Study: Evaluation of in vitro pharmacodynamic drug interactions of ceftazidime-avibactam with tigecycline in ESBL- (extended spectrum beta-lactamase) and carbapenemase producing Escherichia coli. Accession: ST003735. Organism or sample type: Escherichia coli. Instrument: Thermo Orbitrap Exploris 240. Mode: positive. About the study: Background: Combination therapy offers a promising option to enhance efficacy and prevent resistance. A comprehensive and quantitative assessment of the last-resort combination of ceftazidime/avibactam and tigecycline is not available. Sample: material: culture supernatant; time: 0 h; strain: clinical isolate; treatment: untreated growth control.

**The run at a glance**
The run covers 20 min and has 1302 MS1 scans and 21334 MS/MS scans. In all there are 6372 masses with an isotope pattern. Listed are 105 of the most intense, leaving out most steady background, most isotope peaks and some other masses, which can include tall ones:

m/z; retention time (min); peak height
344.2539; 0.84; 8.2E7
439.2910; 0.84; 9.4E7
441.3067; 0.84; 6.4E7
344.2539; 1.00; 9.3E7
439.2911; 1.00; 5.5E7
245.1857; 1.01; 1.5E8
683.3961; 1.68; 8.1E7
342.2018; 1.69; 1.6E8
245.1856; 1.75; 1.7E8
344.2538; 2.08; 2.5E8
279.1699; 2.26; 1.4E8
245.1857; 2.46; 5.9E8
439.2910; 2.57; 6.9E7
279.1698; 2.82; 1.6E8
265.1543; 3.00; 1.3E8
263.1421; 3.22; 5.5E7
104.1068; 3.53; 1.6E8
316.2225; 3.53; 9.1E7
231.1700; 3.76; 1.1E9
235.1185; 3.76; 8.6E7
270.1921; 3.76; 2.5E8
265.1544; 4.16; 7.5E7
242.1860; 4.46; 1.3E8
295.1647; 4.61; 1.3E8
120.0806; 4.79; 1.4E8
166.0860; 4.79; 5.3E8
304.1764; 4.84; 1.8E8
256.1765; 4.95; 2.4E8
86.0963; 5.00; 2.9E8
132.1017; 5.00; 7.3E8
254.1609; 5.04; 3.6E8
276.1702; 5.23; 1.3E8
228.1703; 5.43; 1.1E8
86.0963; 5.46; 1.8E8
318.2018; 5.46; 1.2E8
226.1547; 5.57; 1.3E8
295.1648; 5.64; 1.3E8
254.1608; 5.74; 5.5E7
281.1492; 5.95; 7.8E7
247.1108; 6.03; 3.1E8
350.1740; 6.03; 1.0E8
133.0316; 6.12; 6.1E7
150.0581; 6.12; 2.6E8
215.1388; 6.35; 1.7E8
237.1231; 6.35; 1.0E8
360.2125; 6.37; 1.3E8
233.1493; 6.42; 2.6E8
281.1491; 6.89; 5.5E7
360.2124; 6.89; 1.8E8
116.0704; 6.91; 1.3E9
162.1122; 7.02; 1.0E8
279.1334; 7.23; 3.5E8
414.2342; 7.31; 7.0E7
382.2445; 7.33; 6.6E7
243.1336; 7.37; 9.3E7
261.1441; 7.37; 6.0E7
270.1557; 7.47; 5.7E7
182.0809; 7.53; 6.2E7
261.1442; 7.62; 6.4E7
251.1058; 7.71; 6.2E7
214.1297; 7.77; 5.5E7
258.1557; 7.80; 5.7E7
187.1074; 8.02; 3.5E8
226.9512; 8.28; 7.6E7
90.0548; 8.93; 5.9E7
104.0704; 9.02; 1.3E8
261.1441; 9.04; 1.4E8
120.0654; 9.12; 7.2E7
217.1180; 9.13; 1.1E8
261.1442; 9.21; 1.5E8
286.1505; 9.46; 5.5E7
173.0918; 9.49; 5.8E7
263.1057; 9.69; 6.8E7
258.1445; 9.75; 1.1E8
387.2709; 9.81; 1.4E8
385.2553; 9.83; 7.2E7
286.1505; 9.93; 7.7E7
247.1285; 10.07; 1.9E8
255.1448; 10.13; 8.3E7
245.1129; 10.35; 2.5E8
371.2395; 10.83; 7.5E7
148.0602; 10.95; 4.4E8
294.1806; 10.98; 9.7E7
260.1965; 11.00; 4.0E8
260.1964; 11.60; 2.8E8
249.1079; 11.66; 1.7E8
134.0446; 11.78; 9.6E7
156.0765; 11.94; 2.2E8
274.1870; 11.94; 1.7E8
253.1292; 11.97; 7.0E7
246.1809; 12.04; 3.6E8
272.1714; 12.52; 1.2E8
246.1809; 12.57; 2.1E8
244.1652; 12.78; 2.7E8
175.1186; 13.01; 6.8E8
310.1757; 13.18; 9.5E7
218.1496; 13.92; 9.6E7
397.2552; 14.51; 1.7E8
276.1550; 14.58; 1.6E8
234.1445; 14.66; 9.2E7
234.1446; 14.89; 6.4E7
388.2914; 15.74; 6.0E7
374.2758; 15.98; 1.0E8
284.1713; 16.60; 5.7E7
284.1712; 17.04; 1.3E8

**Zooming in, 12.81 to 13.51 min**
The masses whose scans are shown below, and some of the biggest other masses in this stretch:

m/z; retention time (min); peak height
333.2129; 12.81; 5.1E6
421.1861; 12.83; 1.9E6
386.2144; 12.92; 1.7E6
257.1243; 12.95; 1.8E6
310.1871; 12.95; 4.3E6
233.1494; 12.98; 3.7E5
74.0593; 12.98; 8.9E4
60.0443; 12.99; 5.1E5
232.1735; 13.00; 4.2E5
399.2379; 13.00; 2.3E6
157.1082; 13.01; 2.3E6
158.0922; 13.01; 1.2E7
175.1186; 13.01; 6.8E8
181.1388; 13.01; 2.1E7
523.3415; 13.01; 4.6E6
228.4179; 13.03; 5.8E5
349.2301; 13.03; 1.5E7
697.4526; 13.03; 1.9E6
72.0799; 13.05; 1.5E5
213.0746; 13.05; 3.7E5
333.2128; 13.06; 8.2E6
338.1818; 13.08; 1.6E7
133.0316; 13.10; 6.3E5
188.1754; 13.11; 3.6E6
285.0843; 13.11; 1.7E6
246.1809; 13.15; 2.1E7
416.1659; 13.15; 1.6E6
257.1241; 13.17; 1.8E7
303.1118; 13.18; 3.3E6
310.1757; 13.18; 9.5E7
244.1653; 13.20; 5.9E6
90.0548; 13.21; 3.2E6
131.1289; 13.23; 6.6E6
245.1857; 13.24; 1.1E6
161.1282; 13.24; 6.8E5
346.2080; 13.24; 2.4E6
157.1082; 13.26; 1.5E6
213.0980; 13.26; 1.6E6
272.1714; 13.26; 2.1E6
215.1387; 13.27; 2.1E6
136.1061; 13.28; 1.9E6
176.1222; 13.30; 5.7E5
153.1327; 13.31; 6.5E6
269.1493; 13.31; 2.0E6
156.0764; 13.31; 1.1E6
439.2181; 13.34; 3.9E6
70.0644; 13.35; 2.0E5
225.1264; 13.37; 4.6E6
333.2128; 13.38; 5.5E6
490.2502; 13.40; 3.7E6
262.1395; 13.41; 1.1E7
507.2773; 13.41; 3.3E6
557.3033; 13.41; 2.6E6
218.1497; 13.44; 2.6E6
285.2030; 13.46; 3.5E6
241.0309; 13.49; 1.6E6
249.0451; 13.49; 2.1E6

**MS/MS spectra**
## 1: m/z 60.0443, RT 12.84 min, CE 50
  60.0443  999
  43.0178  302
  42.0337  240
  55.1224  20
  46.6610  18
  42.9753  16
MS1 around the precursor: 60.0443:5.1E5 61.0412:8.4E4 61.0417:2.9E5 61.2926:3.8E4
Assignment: The ion is C2H6NO+. May be an in-source fragment.
Peak formulas, by exact mass: 60.0443 C2H6NO+ precursor; 43.0178 C2H3O+ loss of NH3; 42.0337 C2H4N+ loss of H2O

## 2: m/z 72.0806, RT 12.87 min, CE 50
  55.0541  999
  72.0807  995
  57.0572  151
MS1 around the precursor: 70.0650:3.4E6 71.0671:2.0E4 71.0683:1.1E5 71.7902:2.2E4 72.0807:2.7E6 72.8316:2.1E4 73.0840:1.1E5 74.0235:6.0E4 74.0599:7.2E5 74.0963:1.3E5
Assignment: The ion is C4H10N+. May be an in-source fragment.
Peak formulas, by exact mass: 72.0807 C4H10N+ precursor; 55.0541 C4H7+ loss of NH3

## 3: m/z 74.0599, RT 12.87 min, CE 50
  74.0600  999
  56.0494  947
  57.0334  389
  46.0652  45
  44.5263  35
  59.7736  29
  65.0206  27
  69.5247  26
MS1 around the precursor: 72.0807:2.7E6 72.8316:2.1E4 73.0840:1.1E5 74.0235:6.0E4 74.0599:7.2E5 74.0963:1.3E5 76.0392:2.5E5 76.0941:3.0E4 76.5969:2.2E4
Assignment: The ion is C3H8NO+. May be an in-source fragment.
Peak formulas, by exact mass: 74.0600 C3H8NO+ precursor; 57.0334 C3H5O+ loss of NH3; 56.0494 C3H6N+ loss of H2O; 46.0652 C2H8N+ loss of CO

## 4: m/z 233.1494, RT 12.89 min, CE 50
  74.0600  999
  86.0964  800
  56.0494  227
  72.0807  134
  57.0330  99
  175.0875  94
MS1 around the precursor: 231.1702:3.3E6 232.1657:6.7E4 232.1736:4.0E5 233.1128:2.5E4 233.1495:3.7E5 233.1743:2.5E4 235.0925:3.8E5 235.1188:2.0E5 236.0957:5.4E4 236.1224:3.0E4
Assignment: C10H21N2O4+; most likely C10H20N2O4 as [M+H]+. No structure assigned.
Peak formulas, by exact mass: 86.0964 C5H12N+; 74.0600 C3H8NO+; 72.0807 C4H10N+; 57.0330 C3H5O+; 56.0494 C3H6N+

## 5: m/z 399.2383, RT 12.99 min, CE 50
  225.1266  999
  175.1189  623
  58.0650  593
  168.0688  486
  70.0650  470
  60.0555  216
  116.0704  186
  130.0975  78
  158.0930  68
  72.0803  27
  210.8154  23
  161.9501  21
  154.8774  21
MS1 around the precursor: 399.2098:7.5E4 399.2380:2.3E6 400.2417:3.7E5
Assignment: Ranked ion formulas (unconfirmed): C22H31N4O3+ 0.70. If right, neutral C22H30N4O3, [M+H]+. Assuming C22H31N4O3+: peaks explained: 225.1266 C16H17O+, 175.1189 C6H15N4O2+, 158.0930 C6H12N3O2+, 130.0975 C5H12N3O+, 116.0704 C5H10NO2+, 70.0650 C4H8N+, 58.0650 C3H8N+.

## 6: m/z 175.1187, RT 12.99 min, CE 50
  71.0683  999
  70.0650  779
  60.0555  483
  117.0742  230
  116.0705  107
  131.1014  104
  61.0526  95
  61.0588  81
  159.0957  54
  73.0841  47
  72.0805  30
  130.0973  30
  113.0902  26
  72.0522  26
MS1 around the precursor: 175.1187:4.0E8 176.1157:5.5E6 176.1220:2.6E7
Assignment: The ion is C6H15N4O2+. May be an in-source fragment.
Peak formulas, by exact mass: 116.0705 C5H10NO2+ loss of CH5N3; 70.0650 C4H8N+

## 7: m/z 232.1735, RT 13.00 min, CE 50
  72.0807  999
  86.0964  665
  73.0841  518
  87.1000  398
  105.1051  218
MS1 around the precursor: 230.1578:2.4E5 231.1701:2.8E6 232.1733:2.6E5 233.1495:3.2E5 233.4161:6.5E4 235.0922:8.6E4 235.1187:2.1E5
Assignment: Tentatively ValylIsoleucine, CCC(C)C(NC(=O)C(N)C(C)C)C(=O)O or a related isomer (C11H22N2O3, [M+H]+). What was isolated is the M+1 isotope of that ion.

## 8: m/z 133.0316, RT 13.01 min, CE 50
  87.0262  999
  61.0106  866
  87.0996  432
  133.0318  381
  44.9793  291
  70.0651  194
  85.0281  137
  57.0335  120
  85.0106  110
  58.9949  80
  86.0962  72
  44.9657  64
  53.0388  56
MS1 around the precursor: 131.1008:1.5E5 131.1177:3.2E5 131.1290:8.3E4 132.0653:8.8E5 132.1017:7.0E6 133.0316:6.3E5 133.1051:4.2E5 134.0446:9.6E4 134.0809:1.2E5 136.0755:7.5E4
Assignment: Losses from the precursor: CH2O2 to 87.0262, CH4S to 85.0281. Low-mass fragments fit 85.0281 C4H5O2+, 57.0335 C3H5O+, 53.0388 C4H5+.

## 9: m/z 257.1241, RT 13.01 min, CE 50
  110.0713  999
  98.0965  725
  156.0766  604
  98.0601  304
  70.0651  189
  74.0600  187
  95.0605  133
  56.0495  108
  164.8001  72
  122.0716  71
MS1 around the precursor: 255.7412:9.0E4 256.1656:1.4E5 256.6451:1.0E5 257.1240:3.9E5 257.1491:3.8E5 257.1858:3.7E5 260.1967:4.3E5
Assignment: Likely Thr-His, CC(O)C(N)C(=O)NC(Cc1cnc[nH]1)C(=O)O or a close isomer (C10H16N4O4, [M+H]+). The spectrum may be mixed.
Peak formulas, by exact mass: 156.0766 C6H10N3O2+; 122.0716 C6H8N3+; 110.0713 C5H8N3+; 98.0965 C6H12N+; 98.0601 C5H8NO+; 95.0605 C5H7N2+; 74.0600 C3H8NO+; 70.0651 C4H8N+; 56.0495 C3H6N+

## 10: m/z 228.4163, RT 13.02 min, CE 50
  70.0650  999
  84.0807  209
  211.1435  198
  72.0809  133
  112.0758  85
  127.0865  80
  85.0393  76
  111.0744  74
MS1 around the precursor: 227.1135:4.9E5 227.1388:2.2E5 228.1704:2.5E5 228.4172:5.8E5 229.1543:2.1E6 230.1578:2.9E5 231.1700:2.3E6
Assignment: Not annotated.

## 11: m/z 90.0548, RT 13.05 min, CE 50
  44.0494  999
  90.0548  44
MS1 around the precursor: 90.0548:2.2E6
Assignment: Tentatively Alanine, CC(N)C(=O)O (C3H7NO2, [M+H]+). Class: Carboxylic acids and derivatives.
Peak formulas, by exact mass: 90.0548 C3H8NO2+ precursor; 44.0494 C2H6N+ loss of CH2O2
Possible structures for C3H7NO2 [M+H]+ (probability): Alanine, CC(N)C(=O)O, p=0.51; Sarcosine, CNCC(=O)O, p=0.13; not listed, p=0.36

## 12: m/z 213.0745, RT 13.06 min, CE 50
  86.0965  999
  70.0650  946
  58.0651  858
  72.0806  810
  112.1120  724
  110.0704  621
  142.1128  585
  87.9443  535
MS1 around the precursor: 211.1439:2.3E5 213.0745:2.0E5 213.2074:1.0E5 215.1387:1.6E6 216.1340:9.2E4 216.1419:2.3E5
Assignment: Elutes with scan 6, and together they fit one molecule, C6H14N4O2, as [M+H]+ there and [M+K]+ here. [M+K]+ of C6H14N4O2, probably Arginine, NC(N)=NCCCC(N)C(=O)O. Another ion of the same compound would help confirm this.
Peak formulas, by exact mass: 110.0704 C5H8N3+; 86.0965 C5H12N+; 72.0806 C4H10N+; 70.0650 C4H8N+; 58.0651 C3H8N+

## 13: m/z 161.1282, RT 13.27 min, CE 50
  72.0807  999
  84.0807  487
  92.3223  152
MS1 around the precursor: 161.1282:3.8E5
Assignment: The ion is C7H17N2O2+.
Peak formulas, by exact mass: 84.0807 C5H10N+ loss of C2H7NO2; 72.0807 C4H10N+ loss of C3H7NO2

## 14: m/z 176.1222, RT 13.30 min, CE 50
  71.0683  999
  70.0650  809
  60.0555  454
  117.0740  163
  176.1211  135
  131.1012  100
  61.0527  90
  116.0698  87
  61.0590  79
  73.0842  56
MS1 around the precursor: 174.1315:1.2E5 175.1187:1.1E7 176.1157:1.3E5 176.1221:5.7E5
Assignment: The ion is C6H15N4O2+. What was isolated is the M+1 isotope of that ion.

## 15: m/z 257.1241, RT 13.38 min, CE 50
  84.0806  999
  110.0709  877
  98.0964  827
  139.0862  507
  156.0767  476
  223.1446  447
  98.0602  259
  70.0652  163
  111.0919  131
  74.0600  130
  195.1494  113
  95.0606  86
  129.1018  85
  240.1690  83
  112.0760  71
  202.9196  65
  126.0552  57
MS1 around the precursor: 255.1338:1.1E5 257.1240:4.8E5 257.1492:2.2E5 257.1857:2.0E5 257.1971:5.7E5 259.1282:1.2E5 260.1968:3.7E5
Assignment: C10H17N4O4+; most likely C10H16N4O4 as [M+H]+. No structure assigned.
Peak formulas, by exact mass: 156.0767 C6H10N3O2+; 139.0862 C7H11N2O+; 129.1018 C6H13N2O+; 126.0552 C6H8NO2+; 111.0919 C6H11N2+; 110.0709 C5H8N3+; 98.0964 C6H12N+; 98.0602 C5H8NO+; 95.0606 C5H7N2+; 84.0806 C5H10N+; 74.0600 C3H8NO+; 70.0652 C4H8N+
Possible structures for C10H16N4O4 [M+H]+ (probability): Thr-His, CC(O)C(N)C(=O)NC(Cc1cnc[nH]1)C(=O)O, p=0.23; not listed, p=0.77

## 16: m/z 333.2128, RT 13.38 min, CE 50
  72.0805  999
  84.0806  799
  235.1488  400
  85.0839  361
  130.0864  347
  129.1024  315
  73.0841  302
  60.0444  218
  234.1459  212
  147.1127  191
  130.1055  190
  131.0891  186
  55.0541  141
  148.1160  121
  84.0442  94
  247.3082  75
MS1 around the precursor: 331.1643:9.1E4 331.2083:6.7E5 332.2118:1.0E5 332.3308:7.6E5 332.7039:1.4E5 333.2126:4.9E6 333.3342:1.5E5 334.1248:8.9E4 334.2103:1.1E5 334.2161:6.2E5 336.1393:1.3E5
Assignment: C14H29N4O5+; most likely C14H28N4O5 as [M+H]+. No structure assigned. Class: Polypeptides.
Peak formulas, by exact mass: 147.1127 C6H15N2O2+; 130.0864 C6H12NO2+; 129.1024 C6H13N2O+; 84.0806 C5H10N+; 84.0442 C4H6NO+; 72.0805 C4H10N+; 60.0444 C2H6NO+; 55.0541 C4H7+
Possible structures for C14H28N4O5 [M+H]+ (probability): valylseryllysine, CC(C)C(N)C(=O)NC(CO)C(=O)NC(CCCCN)C(=O)O, p=0.49; not listed, p=0.51

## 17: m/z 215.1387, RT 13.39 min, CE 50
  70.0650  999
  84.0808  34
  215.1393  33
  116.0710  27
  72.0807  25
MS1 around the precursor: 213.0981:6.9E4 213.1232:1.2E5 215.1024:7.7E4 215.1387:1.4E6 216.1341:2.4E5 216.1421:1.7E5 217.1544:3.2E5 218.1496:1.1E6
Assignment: [M+H]+ of H-Pro-Val-OH (C10H18N2O3); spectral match. C(=O)(O)C(NC(=O)C1CCCN1)C(C)C.
Peak formulas, by exact mass: 215.1393 C10H19N2O3+ precursor; 116.0710 C5H10NO2+ loss of C5H9NO; 84.0808 C5H10N+; 72.0807 C4H10N+ valine immonium; 70.0650 C4H8N+ pyrrolinium (proline/pyrrolidine immonium)

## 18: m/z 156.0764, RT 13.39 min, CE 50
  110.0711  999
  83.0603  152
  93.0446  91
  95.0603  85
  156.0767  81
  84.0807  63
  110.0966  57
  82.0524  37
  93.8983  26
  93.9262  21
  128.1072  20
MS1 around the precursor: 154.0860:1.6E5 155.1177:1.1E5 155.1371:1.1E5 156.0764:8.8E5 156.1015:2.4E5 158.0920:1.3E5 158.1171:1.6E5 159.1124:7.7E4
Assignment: C6H9N3O2, seen as [M+H]+. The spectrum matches histidine, [nH]1cncc1CC(N)C(=O)O (MSI level 2).
Peak formulas, by exact mass: 156.0767 C6H10N3O2+ precursor; 110.0711 C5H8N3+ histidine immonium; 95.0603 C5H7N2+ loss of CH3NO2; 93.0446 C5H5N2+ loss of CH5NO2; 83.0603 C4H7N2+ loss of C2H3NO2

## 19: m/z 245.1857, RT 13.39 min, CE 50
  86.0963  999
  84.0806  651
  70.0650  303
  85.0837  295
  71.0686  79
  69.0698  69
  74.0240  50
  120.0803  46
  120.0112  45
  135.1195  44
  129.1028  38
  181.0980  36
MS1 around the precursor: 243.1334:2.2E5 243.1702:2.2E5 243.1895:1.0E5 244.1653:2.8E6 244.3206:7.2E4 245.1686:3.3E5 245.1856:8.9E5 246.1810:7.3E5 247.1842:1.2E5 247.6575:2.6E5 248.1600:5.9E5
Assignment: C12H25N2O3+; most likely C12H24N2O3 as [M+H]+. No structure assigned.
Peak formulas, by exact mass: 120.0803 C8H10N+; 86.0963 C5H12N+; 84.0806 C5H10N+; 74.0240 C2H4NO2+; 70.0650 C4H8N+; 69.0698 C5H9+

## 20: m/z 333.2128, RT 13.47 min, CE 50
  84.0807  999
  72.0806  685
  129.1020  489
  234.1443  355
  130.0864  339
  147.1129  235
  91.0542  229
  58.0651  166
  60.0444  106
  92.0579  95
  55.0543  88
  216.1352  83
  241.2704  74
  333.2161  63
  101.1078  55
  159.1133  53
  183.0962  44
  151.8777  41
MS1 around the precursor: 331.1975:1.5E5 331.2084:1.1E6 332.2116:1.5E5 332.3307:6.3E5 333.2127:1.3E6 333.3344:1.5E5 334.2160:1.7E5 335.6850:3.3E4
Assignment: Tentatively valylseryllysine, CC(C)C(N)C(=O)NC(CO)C(=O)NC(CCCCN)C(=O)O or a related isomer (C14H28N4O5, [M+H]+).
Peak formulas, by exact mass: 333.2161 C14H29N4O5+ precursor; 234.1443 C9H20N3O4+ loss of C5H9NO; 159.1133 C7H15N2O2+; 147.1129 C6H15N2O2+; 130.0864 C6H12NO2+; 129.1020 C6H13N2O+; 101.1078 C5H13N2+; 91.0542 C7H7+; 84.0807 C5H10N+; 72.0806 C4H10N+; 60.0444 C2H6NO+; 58.0651 C3H8N+; 55.0543 C4H7+

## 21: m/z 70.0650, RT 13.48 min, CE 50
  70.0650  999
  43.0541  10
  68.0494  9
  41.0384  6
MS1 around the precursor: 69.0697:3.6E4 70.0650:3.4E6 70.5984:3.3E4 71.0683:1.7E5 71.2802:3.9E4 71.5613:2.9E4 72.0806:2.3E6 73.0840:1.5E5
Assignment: The ion is C4H8N+. May be an in-source fragment.
Peak formulas, by exact mass: 70.0650 C4H8N+ precursor; 43.0541 C3H7+ loss of HCN; 41.0384 C3H5+ loss of CH3N

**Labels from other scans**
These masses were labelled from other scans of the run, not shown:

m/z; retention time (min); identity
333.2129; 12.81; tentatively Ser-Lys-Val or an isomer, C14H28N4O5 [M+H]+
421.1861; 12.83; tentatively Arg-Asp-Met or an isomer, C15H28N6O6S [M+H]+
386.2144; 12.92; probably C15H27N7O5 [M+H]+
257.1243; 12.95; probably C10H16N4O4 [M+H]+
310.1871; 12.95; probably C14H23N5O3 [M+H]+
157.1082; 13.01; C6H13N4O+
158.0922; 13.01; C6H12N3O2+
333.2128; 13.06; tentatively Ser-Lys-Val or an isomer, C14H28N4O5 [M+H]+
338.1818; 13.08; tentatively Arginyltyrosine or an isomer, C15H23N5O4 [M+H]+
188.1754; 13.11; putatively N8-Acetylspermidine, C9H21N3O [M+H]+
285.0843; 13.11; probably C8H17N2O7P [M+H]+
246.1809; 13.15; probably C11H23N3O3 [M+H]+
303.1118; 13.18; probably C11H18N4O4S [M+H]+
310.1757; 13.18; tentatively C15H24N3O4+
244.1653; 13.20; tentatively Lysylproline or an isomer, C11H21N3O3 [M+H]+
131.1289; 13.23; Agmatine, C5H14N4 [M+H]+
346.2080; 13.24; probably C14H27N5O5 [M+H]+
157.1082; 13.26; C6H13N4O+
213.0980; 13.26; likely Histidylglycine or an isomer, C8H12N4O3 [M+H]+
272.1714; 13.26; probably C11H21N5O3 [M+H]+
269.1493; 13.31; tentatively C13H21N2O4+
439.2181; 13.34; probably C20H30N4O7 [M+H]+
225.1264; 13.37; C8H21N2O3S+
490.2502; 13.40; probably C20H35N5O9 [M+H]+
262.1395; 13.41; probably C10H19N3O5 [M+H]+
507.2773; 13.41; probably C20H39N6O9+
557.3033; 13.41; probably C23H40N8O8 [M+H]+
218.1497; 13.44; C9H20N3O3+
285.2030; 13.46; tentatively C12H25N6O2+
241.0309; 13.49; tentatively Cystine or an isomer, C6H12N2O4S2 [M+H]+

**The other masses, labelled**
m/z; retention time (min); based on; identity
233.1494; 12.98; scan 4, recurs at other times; probably C10H20N2O4 [M+H]+ (perhaps background, or a peak's tail)
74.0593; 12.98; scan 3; C3H8NO+
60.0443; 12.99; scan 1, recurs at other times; C2H6NO+ (perhaps background, or a peak's tail)
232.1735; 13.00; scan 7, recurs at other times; perhaps an isotope peak of C11H23N2O3+ (perhaps background, or a peak's tail)
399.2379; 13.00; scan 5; unknown
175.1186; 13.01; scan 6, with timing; probably [M+H]+ of the molecule that gives 213.0746 (likely Arginine)
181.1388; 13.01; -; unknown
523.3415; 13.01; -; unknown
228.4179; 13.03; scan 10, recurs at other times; unknown (perhaps background, or a peak's tail)
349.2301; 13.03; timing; probably [2M+H]+ of the molecule that gives 213.0746 (likely Arginine)
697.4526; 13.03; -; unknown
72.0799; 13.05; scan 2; C4H10N+
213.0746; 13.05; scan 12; likely Arginine, C6H14N4O2 [M+K]+
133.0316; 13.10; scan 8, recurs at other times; unknown (perhaps background, or a peak's tail)
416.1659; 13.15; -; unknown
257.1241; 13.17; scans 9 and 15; likely Thr-His or an isomer, C10H16N4O4 [M+H]+ (the spectrum may be mixed)
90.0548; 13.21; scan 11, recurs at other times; tentatively Alanine, C3H7NO2 [M+H]+ (perhaps background, or a peak's tail)
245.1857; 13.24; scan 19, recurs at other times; probably C12H24N2O3 [M+H]+ (perhaps background, or a peak's tail)
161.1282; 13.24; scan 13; C7H17N2O2+
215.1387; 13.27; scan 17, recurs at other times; putatively H-Pro-Val-OH, C10H18N2O3 [M+H]+ (perhaps background, or a peak's tail)
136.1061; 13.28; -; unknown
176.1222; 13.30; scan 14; perhaps an isotope peak of C6H15N4O2+
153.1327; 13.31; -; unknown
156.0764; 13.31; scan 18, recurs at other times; putatively histidine, C6H9N3O2 [M+H]+ (perhaps background, or a peak's tail)
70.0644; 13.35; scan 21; C4H8N+
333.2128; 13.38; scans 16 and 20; tentatively valylseryllysine or an isomer, C14H28N4O5 [M+H]+
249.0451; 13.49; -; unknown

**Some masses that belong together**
- At 13.05 min, 3 masses probably come from one molecule, likely Arginine (C6H14N4O2): 213.0746 [M+K]+, 175.1186 [M+H]+ and 349.2301 [2M+H]+.